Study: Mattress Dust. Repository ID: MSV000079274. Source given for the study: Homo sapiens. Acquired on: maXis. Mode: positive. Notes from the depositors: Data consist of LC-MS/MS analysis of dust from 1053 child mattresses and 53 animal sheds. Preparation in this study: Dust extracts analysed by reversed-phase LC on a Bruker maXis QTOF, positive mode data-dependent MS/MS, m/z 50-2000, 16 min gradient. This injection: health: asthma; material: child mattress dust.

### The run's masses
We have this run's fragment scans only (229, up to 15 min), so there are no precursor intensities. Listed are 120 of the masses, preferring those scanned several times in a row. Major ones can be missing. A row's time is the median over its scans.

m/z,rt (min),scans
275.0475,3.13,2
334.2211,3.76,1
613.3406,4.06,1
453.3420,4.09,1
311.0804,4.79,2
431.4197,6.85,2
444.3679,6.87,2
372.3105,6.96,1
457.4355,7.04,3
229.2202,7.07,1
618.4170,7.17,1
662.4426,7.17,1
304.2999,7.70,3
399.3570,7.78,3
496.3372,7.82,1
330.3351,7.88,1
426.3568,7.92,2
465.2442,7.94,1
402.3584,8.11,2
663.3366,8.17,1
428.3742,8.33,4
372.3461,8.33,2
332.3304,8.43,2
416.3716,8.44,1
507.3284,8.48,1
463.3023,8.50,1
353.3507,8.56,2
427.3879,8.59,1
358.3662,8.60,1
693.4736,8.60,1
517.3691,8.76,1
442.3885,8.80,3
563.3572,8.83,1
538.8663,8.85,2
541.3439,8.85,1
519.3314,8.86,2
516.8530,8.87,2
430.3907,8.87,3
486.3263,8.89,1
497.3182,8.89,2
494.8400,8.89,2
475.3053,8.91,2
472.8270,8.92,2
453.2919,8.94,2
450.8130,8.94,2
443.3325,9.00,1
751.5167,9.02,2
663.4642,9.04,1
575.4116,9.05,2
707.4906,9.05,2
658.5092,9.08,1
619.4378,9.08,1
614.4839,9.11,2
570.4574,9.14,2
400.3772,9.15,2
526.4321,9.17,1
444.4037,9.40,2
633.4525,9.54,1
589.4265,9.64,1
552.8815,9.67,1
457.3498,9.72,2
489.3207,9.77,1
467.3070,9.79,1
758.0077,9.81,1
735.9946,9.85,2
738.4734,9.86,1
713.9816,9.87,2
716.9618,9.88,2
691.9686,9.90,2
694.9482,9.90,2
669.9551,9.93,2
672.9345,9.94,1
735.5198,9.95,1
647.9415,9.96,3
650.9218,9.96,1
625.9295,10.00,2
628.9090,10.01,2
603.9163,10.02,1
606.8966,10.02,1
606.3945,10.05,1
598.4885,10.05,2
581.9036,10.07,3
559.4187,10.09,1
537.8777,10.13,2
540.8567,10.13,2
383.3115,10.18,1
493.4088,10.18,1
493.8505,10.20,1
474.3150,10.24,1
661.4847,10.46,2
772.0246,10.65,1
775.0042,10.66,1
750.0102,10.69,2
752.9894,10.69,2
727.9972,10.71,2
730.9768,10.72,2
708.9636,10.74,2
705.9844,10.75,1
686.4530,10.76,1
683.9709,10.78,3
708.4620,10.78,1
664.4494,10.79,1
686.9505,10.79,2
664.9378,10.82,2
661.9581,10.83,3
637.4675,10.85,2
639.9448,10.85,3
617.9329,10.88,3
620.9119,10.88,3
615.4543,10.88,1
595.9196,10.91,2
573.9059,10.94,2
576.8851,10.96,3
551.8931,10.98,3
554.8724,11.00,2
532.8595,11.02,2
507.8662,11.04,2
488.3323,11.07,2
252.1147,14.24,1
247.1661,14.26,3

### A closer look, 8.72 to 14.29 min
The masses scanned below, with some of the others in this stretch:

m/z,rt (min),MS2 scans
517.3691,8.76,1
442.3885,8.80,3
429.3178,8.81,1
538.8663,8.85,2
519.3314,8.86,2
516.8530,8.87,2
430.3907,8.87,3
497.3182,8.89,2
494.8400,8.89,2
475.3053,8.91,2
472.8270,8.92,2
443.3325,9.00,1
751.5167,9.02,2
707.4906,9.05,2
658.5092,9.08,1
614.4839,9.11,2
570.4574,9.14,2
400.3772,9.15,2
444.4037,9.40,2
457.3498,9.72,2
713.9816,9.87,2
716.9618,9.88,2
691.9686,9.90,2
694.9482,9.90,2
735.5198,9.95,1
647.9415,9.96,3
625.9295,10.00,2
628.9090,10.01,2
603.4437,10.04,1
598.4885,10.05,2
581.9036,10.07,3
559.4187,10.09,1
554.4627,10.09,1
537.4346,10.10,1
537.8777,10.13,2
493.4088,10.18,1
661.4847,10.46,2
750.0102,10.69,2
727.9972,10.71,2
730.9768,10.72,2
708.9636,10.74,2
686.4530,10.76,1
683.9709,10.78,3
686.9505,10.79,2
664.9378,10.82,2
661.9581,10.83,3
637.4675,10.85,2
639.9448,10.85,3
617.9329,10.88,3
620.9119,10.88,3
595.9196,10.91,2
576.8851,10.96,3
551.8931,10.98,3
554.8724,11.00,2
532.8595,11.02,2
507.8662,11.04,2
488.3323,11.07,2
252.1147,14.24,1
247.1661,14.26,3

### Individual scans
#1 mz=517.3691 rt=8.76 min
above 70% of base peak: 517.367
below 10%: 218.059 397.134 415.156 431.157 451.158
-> Tentative composition C26H54NaO8+. This ion alone may not settle the call.

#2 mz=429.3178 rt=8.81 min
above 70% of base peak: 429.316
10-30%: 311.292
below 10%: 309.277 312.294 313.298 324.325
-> Tentative composition C24H45O6+.
Candidates for C24H44O6 [M+H]+, with the chance of each: 4-(2-octadecanoyloxyethoxy)-4-oxobutanoic acid, CCCCCCCCCCCCCCCCCC(=O)OCCOC(=O)CCC(=O)O, p=0.48; none of these, p=0.52
Annotated peaks: 309.277 = C20H37O2+; 311.292 = C20H39O2+; 429.316 = C24H45O6+ (precursor)

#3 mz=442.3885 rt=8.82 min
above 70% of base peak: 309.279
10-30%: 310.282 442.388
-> Tentative composition C26H52NO4+. This scan alone may not settle the call.
Annotated peaks: 309.279 = C20H37O2+; 442.388 = C26H52NO4+ (precursor)

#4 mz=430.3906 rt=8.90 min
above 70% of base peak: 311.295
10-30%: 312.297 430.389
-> Tentatively bis(2-hydroxyethyl)-methyl-(2-octadecanoyloxyethyl)azanium, CCCCCCCCCCCCCCCCCC(=O)OCC[N+](C)(CCO)CCO or a related isomer (C25H52NO4, [M]+).
Annotated peaks: 311.295 = C20H39O2+; 430.389 = C25H52NO4+ (precursor)

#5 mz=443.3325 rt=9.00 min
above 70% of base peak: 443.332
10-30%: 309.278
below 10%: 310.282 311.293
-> C23H48NaO6+; most likely C23H48O6 as [M+Na]+. No structure assigned. Likely class: Organooxygen compounds. This ion alone may not settle the call.
Annotated peaks: 311.293 = C20H39O2+; 443.332 = C23H48NaO6+ (precursor)

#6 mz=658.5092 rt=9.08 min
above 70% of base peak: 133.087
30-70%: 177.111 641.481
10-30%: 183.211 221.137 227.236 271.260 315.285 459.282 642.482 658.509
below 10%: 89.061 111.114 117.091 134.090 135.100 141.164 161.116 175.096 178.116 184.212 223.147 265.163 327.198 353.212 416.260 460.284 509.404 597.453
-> Tentatively C13-Alcohol-10-ethoxylate, CCCCCCCCCCCCCOCCOCCOCCOCCOCCOCCOCCOCCOCCOCCO or a related isomer (C33H68O11, [M+NH4]+). Likely class: Organooxygen compounds.
Candidates for C33H68O11 [M+NH4]+, with the chance of each: C13-Alcohol-10-ethoxylate, CCCCCCCCCCCCCOCCOCCOCCOCCOCCOCCOCCOCCOCCOCCO, p=0.41; CC(C)CCCCCCCCCCOCCOCCOCCOCCOCCOCCOCCOCCOCCOCCO, p=0.04; none of these, p=0.55
Annotated peaks: 89.061 = C4H9O2+; 117.091 = C6H13O2+; 135.100 = C6H15O3+; 141.164 = C10H21+; 161.116 = C8H17O3+; 175.096 = C8H15O4+; 183.211 = C13H27+; 223.147 = C17H19+; 227.236 = C15H31O+; 265.163 = C12H25O6+; 271.260 = C17H35O2+; 459.282 = C20H43O11+; 509.404 = C27H57O8+; 597.453 = C31H65O10+ (C2H7NO lost); 641.481 = C33H69O11+ (NH3 lost); 658.509 = C33H72NO11+ (precursor)

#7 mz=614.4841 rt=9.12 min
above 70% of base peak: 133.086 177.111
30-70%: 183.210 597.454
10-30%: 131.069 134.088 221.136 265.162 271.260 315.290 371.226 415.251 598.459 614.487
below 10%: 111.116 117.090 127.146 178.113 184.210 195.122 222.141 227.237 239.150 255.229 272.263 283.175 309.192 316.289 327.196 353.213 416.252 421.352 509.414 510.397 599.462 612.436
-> Tentatively CCCCCCCCCCCCCOCCOCCOCCOCCOCCOCCOCCOCCOCCO or a related isomer (C31H64O10, [M+NH4]+). Likely class: Organooxygen compounds.
Candidates for C31H64O10 [M+NH4]+, with the chance of each: CCCCCCCCCCCCCOCCOCCOCCOCCOCCOCCOCCOCCOCCO, p=0.37; CC(C)CCCCCCCCCCOCCOCCOCCOCCOCCOCCOCCOCCOCCO, p=0.06; CCCCCCCCCCC(C)COCCOCCOCCOCCOCCOCCOCCOCCOCCO, p=0.04; none of these, p=0.53
Annotated peaks: 111.116 = C8H15+; 117.090 = C6H13O2+; 131.069 = C6H11O3+; 183.210 = C13H27+; 195.122 = C8H19O5+; 227.237 = C15H31O+; 239.150 = C10H23O6+; 255.229 = C16H31O2+; 265.162 = C12H25O6+; 271.260 = C17H35O2+; 283.175 = C12H27O7+; 309.192 = C14H29O7+; 315.290 = C19H39O3+; 371.226 = C16H35O9+; 415.251 = C18H39O10+; 421.352 = C23H49O6+; 510.397 = C26H56NO8+; 597.454 = C31H65O10+ (NH3 lost); 614.487 = C31H68NO10+ (precursor)

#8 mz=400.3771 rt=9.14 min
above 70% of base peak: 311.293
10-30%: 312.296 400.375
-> Tentative composition C24H50NO3+.
Candidates for C24H50NO3 [M]+, with the chance of each: 2-hydroxyethyl-dimethyl-(2-octadecanoyloxyethyl)azanium, CCCCCCCCCCCCCCCCCC(=O)OCC[N+](C)(C)CCO, p=0.45; none of these, p=0.55
Annotated peaks: 311.293 = C20H39O2+ (C4H11NO lost); 400.375 = C24H50NO3+ (precursor)

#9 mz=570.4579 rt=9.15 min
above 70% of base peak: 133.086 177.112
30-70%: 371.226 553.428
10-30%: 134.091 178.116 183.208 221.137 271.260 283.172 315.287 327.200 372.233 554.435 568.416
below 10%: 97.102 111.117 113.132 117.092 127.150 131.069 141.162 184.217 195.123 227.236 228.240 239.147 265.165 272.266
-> C29H64NO9+; most likely C29H60O9 as [M+NH4]+. No structure assigned. Likely class: Organooxygen compounds.
Candidates for C29H60O9 [M+NH4]+, with the chance of each: CCCCCCCCCCCCCOCCOCCOCCOCCOCCOCCOCCOCCO, p=0.32; CC(C)CCCCCCCCCCOCCOCCOCCOCCOCCOCCOCCOCCO, p=0.07; none of these, p=0.61
Annotated peaks: 97.102 = C7H13+; 111.117 = C8H15+; 113.132 = C8H17+; 117.092 = C6H13O2+; 131.069 = C6H11O3+; 141.162 = C10H21+; 195.123 = C8H19O5+; 227.236 = C15H31O+; 239.147 = C10H23O6+; 265.165 = C12H25O6+; 271.260 = C17H35O2+; 327.200 = C14H31O8+; 371.226 = C16H35O9+; 553.428 = C29H61O9+ (NH3 lost)

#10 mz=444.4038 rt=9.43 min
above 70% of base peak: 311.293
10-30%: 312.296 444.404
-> Tentative composition C26H54NO4+.
Candidates for C26H54NO4 [M]+, with the chance of each: CCCCCCCCCCCCCCCCCC(=O)OCC[N+](C)(C)CCOCCO (in silico), p=0.11; none of these, p=0.89
Annotated peaks: 311.293 = C20H39O2+; 444.404 = C26H54NO4+ (precursor)

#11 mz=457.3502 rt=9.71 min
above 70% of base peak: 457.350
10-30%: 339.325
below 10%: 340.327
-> C24H50NaO6+; most likely C24H50O6 as [M+Na]+. No structure assigned. This ion alone may not settle the call.
Annotated peaks: 339.325 = C22H43O2+; 457.350 = C24H50NaO6+ (precursor)

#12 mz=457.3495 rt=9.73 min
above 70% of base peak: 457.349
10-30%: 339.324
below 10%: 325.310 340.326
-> Tentative composition C24H50NaO6+. This ion alone may not settle the call.
Annotated peaks: 325.310 = C21H41O2+; 339.324 = C22H43O2+; 457.349 = C24H50NaO6+ (precursor)

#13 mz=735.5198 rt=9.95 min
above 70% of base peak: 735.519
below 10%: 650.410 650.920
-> Ion formula C37H76NaO12+; adduct and structure open. This ion alone may not settle the call.

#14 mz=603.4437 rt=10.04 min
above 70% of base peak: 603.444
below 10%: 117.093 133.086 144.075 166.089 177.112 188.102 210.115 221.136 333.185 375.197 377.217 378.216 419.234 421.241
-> C31H64NaO9+; most likely C31H64O9 as [M+Na]+. No structure assigned.
Candidates for C31H64O9 [M+Na]+, with the chance of each: CCCCCCCCCCCCCCCOCCOCCOCCOCCOCCOCCOCCOCCO, p=0.28; CCCCCCCCCCCCCOCCOCCOCCOCCOCCOCCOCCOCCOCC, p=0.16; CCCCCCCCCCCCOCC(C)OCC(C)OCC(C)OCCOCCOCCOCCOCCO, p=0.04; none of these, p=0.52
Annotated peaks: 375.197 = C16H32NaO8+; 421.241 = C18H38NaO9+; 603.444 = C31H64NaO9+ (precursor)

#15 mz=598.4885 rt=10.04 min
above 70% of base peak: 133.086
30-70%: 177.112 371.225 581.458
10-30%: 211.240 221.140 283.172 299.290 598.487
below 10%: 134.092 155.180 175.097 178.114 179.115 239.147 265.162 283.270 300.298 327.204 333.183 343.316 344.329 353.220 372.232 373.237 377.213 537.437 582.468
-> Appears at about the same time as scan 14, and the two masses fit one molecule, C31H64O9, as [M+Na]+ there and [M+NH4]+ here. Tentatively CCCCCCCCCCCCCCCOCCOCCOCCOCCOCCOCCOCCOCCO or a related isomer (C31H64O9, [M+NH4]+). Likely class: Organooxygen compounds.
Candidates for C31H64O9 [M+NH4]+, with the chance of each: CCCCCCCCCCCCCCCOCCOCCOCCOCCOCCOCCOCCOCCO, p=0.41; none of these, p=0.59
Annotated peaks: 155.180 = C11H23+; 175.097 = C8H15O4+; 211.240 = C15H31+; 239.147 = C10H23O6+; 265.162 = C12H25O6+; 371.225 = C16H35O9+; 537.437 = C29H61O8+ (C2H7NO lost); 581.458 = C31H65O9+ (NH3 lost); 598.487 = C31H68NO9+ (precursor)

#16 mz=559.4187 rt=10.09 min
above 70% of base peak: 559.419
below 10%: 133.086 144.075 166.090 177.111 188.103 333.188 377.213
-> C29H60NaO8+; most likely C29H60O8 as [M+Na]+. No structure assigned. Likely class: Organooxygen compounds.
Candidates for C29H60O8 [M+Na]+, with the chance of each: CCCCCCCCCCCCCOCCOCCOCCOCCOCCOCCOCCOCC, p=0.36; CCCCCCCCCCCCCCCOCCOCCOCCOCCOCCOCCOCCO, p=0.15; CCCCCCCCCCCCOCCOCCOCCOCCOCCCCCOCCOCCO, p=0.04; none of these, p=0.45

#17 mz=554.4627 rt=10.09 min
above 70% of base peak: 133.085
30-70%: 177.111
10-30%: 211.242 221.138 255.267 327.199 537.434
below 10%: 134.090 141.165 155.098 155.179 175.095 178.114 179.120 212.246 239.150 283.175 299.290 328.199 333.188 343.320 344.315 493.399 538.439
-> Appears at about the same time as scan 16, and together they fit one molecule, C29H60O8, as [M+Na]+ there and [M+NH4]+ here. Tentatively CCCCCCCCCCCCCCCOCCOCCOCCOCCOCCOCCOCCO or a related isomer (C29H60O8, [M+NH4]+). Likely class: Organooxygen compounds.
Annotated peaks: 141.165 = C10H21+; 155.179 = C11H23+; 175.095 = C8H15O4+; 211.242 = C15H31+; 239.150 = C10H23O6+; 255.267 = C17H35O+; 283.175 = C12H27O7+; 327.199 = C14H31O8+; 328.199 = C13H30NO8+; 537.434 = C29H61O8+ (NH3 lost)

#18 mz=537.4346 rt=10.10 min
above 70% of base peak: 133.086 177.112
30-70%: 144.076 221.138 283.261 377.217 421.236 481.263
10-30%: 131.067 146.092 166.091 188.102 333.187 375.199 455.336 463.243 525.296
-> Appears at about the same time as scan 17, and together they fit one molecule, C29H60O8, as [M+NH4]+ there and [M+H]+ here. The ion is then C29H61O8+.

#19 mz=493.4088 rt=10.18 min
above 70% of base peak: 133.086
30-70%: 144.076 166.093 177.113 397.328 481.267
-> Tentative composition C27H57O7+.
Annotated peaks: 397.328 = C24H45O4+

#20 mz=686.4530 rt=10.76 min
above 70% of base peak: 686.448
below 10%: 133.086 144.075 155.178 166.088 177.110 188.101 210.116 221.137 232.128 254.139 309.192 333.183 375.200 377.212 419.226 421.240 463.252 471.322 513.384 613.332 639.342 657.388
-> Fragments with one fitting formula: 155.178 C11H23+. No confident formula. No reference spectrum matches.

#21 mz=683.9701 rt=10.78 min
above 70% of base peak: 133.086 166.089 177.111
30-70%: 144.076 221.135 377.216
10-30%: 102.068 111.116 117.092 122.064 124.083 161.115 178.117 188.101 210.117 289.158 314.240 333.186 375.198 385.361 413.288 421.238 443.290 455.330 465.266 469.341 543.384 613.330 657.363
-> Fragments with one fitting formula: 117.092 C6H13O2+, 111.116 C8H15+. No confident formula. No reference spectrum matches.

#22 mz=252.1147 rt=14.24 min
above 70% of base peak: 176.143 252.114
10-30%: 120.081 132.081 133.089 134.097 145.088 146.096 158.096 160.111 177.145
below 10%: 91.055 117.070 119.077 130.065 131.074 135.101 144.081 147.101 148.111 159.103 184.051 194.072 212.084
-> Tentative formulas, best first: C14H19ClNO+, score 0.42. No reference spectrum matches.

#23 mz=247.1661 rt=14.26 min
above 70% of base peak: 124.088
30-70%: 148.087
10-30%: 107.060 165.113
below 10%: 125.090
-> Tentative composition C12H19N6+.
Annotated peaks: 107.060 = C6H7N2+; 124.088 = C6H10N3+; 148.087 = C8H10N3+ (C4H9N3 lost); 165.113 = C8H13N4+ (C4H6N2 lost)

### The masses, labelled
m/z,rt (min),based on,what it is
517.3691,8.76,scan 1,tentatively C26H54NaO8+
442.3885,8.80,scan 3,tentatively C26H52NO4+
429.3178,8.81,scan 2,tentatively C24H45O6+
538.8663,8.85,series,"likely a PEG-type polymer or detergent, in a series with steps of C2H4O"
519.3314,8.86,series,"likely a PEG-type polymer or detergent, in a series with steps of C2H4O"
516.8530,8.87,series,"likely a PEG-type polymer or detergent, in a series with steps of C2H4O"
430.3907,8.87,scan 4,"tentatively bis(2-hydroxyethyl)-methyl-(2-octadecanoyloxyethyl)azanium or an isomer, C25H52NO4 [M]+, usually a lab contaminant"
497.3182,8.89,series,"likely a PEG-type polymer or detergent, in a series with steps of C2H4O"
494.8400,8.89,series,"likely a PEG-type polymer or detergent, in a series with steps of C2H4O"
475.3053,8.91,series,"likely a PEG-type polymer or detergent, in a series with steps of C2H4O"
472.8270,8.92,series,"likely a PEG-type polymer or detergent, in a series with steps of C2H4O"
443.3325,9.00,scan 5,probably C23H48O6 [M+Na]+
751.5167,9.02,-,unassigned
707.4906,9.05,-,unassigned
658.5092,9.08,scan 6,"tentatively C13-Alcohol-10-ethoxylate or an isomer, C33H68O11 [M+NH4]+, usually a lab contaminant"
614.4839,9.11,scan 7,"tentatively CCCCCCCCCCCCCOCCOCCOCCOCCOCCOCCOCCOCCOCCO or an isomer, C31H64O10 [M+NH4]+, usually a lab contaminant"
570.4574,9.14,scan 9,probably C29H60O9 [M+NH4]+
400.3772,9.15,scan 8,tentatively C24H50NO3+
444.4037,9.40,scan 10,tentatively C26H54NO4+
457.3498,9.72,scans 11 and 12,probably C24H50O6 [M+Na]+
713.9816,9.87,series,"likely a PEG-type polymer or detergent, in a series with steps of C2H4O"
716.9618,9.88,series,"likely a PEG-type polymer or detergent, in a series with steps of C2H4O"
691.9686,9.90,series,"likely a PEG-type polymer or detergent, in a series with steps of C2H4O"
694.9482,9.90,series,"likely a PEG-type polymer or detergent, in a series with steps of C2H4O"
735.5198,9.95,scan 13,probably C37H76NaO12+
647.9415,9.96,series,"likely a PEG-type polymer or detergent, in a series with steps of C2H4O"
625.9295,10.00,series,"likely a PEG-type polymer or detergent, in a series with steps of C2H4O"
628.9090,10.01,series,"likely a PEG-type polymer or detergent, in a series with steps of C2H4O"
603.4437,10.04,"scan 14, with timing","probably [M+Na]+ of the molecule that gives 598.4885 (tentatively CCCCCCCCCCCCCCCOCCOCCOCCOCCOCCOCCOCCOCCO or an isomer), usually a lab contaminant"
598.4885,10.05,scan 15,"tentatively CCCCCCCCCCCCCCCOCCOCCOCCOCCOCCOCCOCCOCCO or an isomer, C31H64O9 [M+NH4]+, usually a lab contaminant"
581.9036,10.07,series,"likely a PEG-type polymer or detergent, in a series with steps of C2H4O"
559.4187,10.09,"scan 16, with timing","probably [M+Na]+ of the molecule that gives 554.4627 (tentatively CCCCCCCCCCCCCCCOCCOCCOCCOCCOCCOCCOCCO or an isomer), usually a lab contaminant"
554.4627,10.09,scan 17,"tentatively CCCCCCCCCCCCCCCOCCOCCOCCOCCOCCOCCOCCO or an isomer, C29H60O8 [M+NH4]+, usually a lab contaminant"
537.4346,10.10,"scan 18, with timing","probably [M+H]+ of the molecule that gives 554.4627 (tentatively CCCCCCCCCCCCCCCOCCOCCOCCOCCOCCOCCOCCO or an isomer), usually a lab contaminant"
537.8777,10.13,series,"likely a PEG-type polymer or detergent, in a series with steps of C2H4O"
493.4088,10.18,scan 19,tentatively C27H57O7+
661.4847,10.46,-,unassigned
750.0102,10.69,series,"likely a PEG-type polymer or detergent, in a series with steps of C2H4O"
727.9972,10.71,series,"likely a PEG-type polymer or detergent, in a series with steps of C2H4O"
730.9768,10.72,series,"likely a PEG-type polymer or detergent, in a series with steps of C2H4O"
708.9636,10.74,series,"likely a PEG-type polymer or detergent, in a series with steps of C2H4O"
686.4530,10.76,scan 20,unassigned
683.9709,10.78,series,"likely a PEG-type polymer or detergent, in a series with steps of C2H4O"
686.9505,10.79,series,"likely a PEG-type polymer or detergent, in a series with steps of C2H4O"
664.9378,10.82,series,"likely a PEG-type polymer or detergent, in a series with steps of C2H4O"
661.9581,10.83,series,"likely a PEG-type polymer or detergent, in a series with steps of C2H4O"
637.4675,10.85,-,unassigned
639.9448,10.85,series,"likely a PEG-type polymer or detergent, in a series with steps of C2H4O"
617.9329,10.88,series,"likely a PEG-type polymer or detergent, in a series with steps of C2H4O"
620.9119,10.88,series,"likely a PEG-type polymer or detergent, in a series with steps of C2H4O"
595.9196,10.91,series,"likely a PEG-type polymer or detergent, in a series with steps of C2H4O"
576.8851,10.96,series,"likely a PEG-type polymer or detergent, in a series with steps of C2H4O"
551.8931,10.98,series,"likely a PEG-type polymer or detergent, in a series with steps of C2H4O"
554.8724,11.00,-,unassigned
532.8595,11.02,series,"likely a PEG-type polymer or detergent, in a series with steps of C2H4O"
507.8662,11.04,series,"likely a PEG-type polymer or detergent, in a series with steps of C2H4O"
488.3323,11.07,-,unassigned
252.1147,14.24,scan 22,unassigned
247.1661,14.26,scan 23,tentatively C12H19N6+

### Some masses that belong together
- At 10.05 min, 2 masses probably come from one molecule, tentatively CCCCCCCCCCCCCCCOCCOCCOCCOCCOCCOCCOCCOCCO or an isomer (C31H64O9), usually a lab contaminant: 598.4885 [M+NH4]+ and 603.4437 [M+Na]+.
- At 10.09 min, 3 masses probably come from one molecule, tentatively CCCCCCCCCCCCCCCOCCOCCOCCOCCOCCOCCOCCO or an isomer (C29H60O8), usually a lab contaminant: 554.4627 [M+NH4]+, 537.4346 [M+H]+ and 559.4187 [M+Na]+.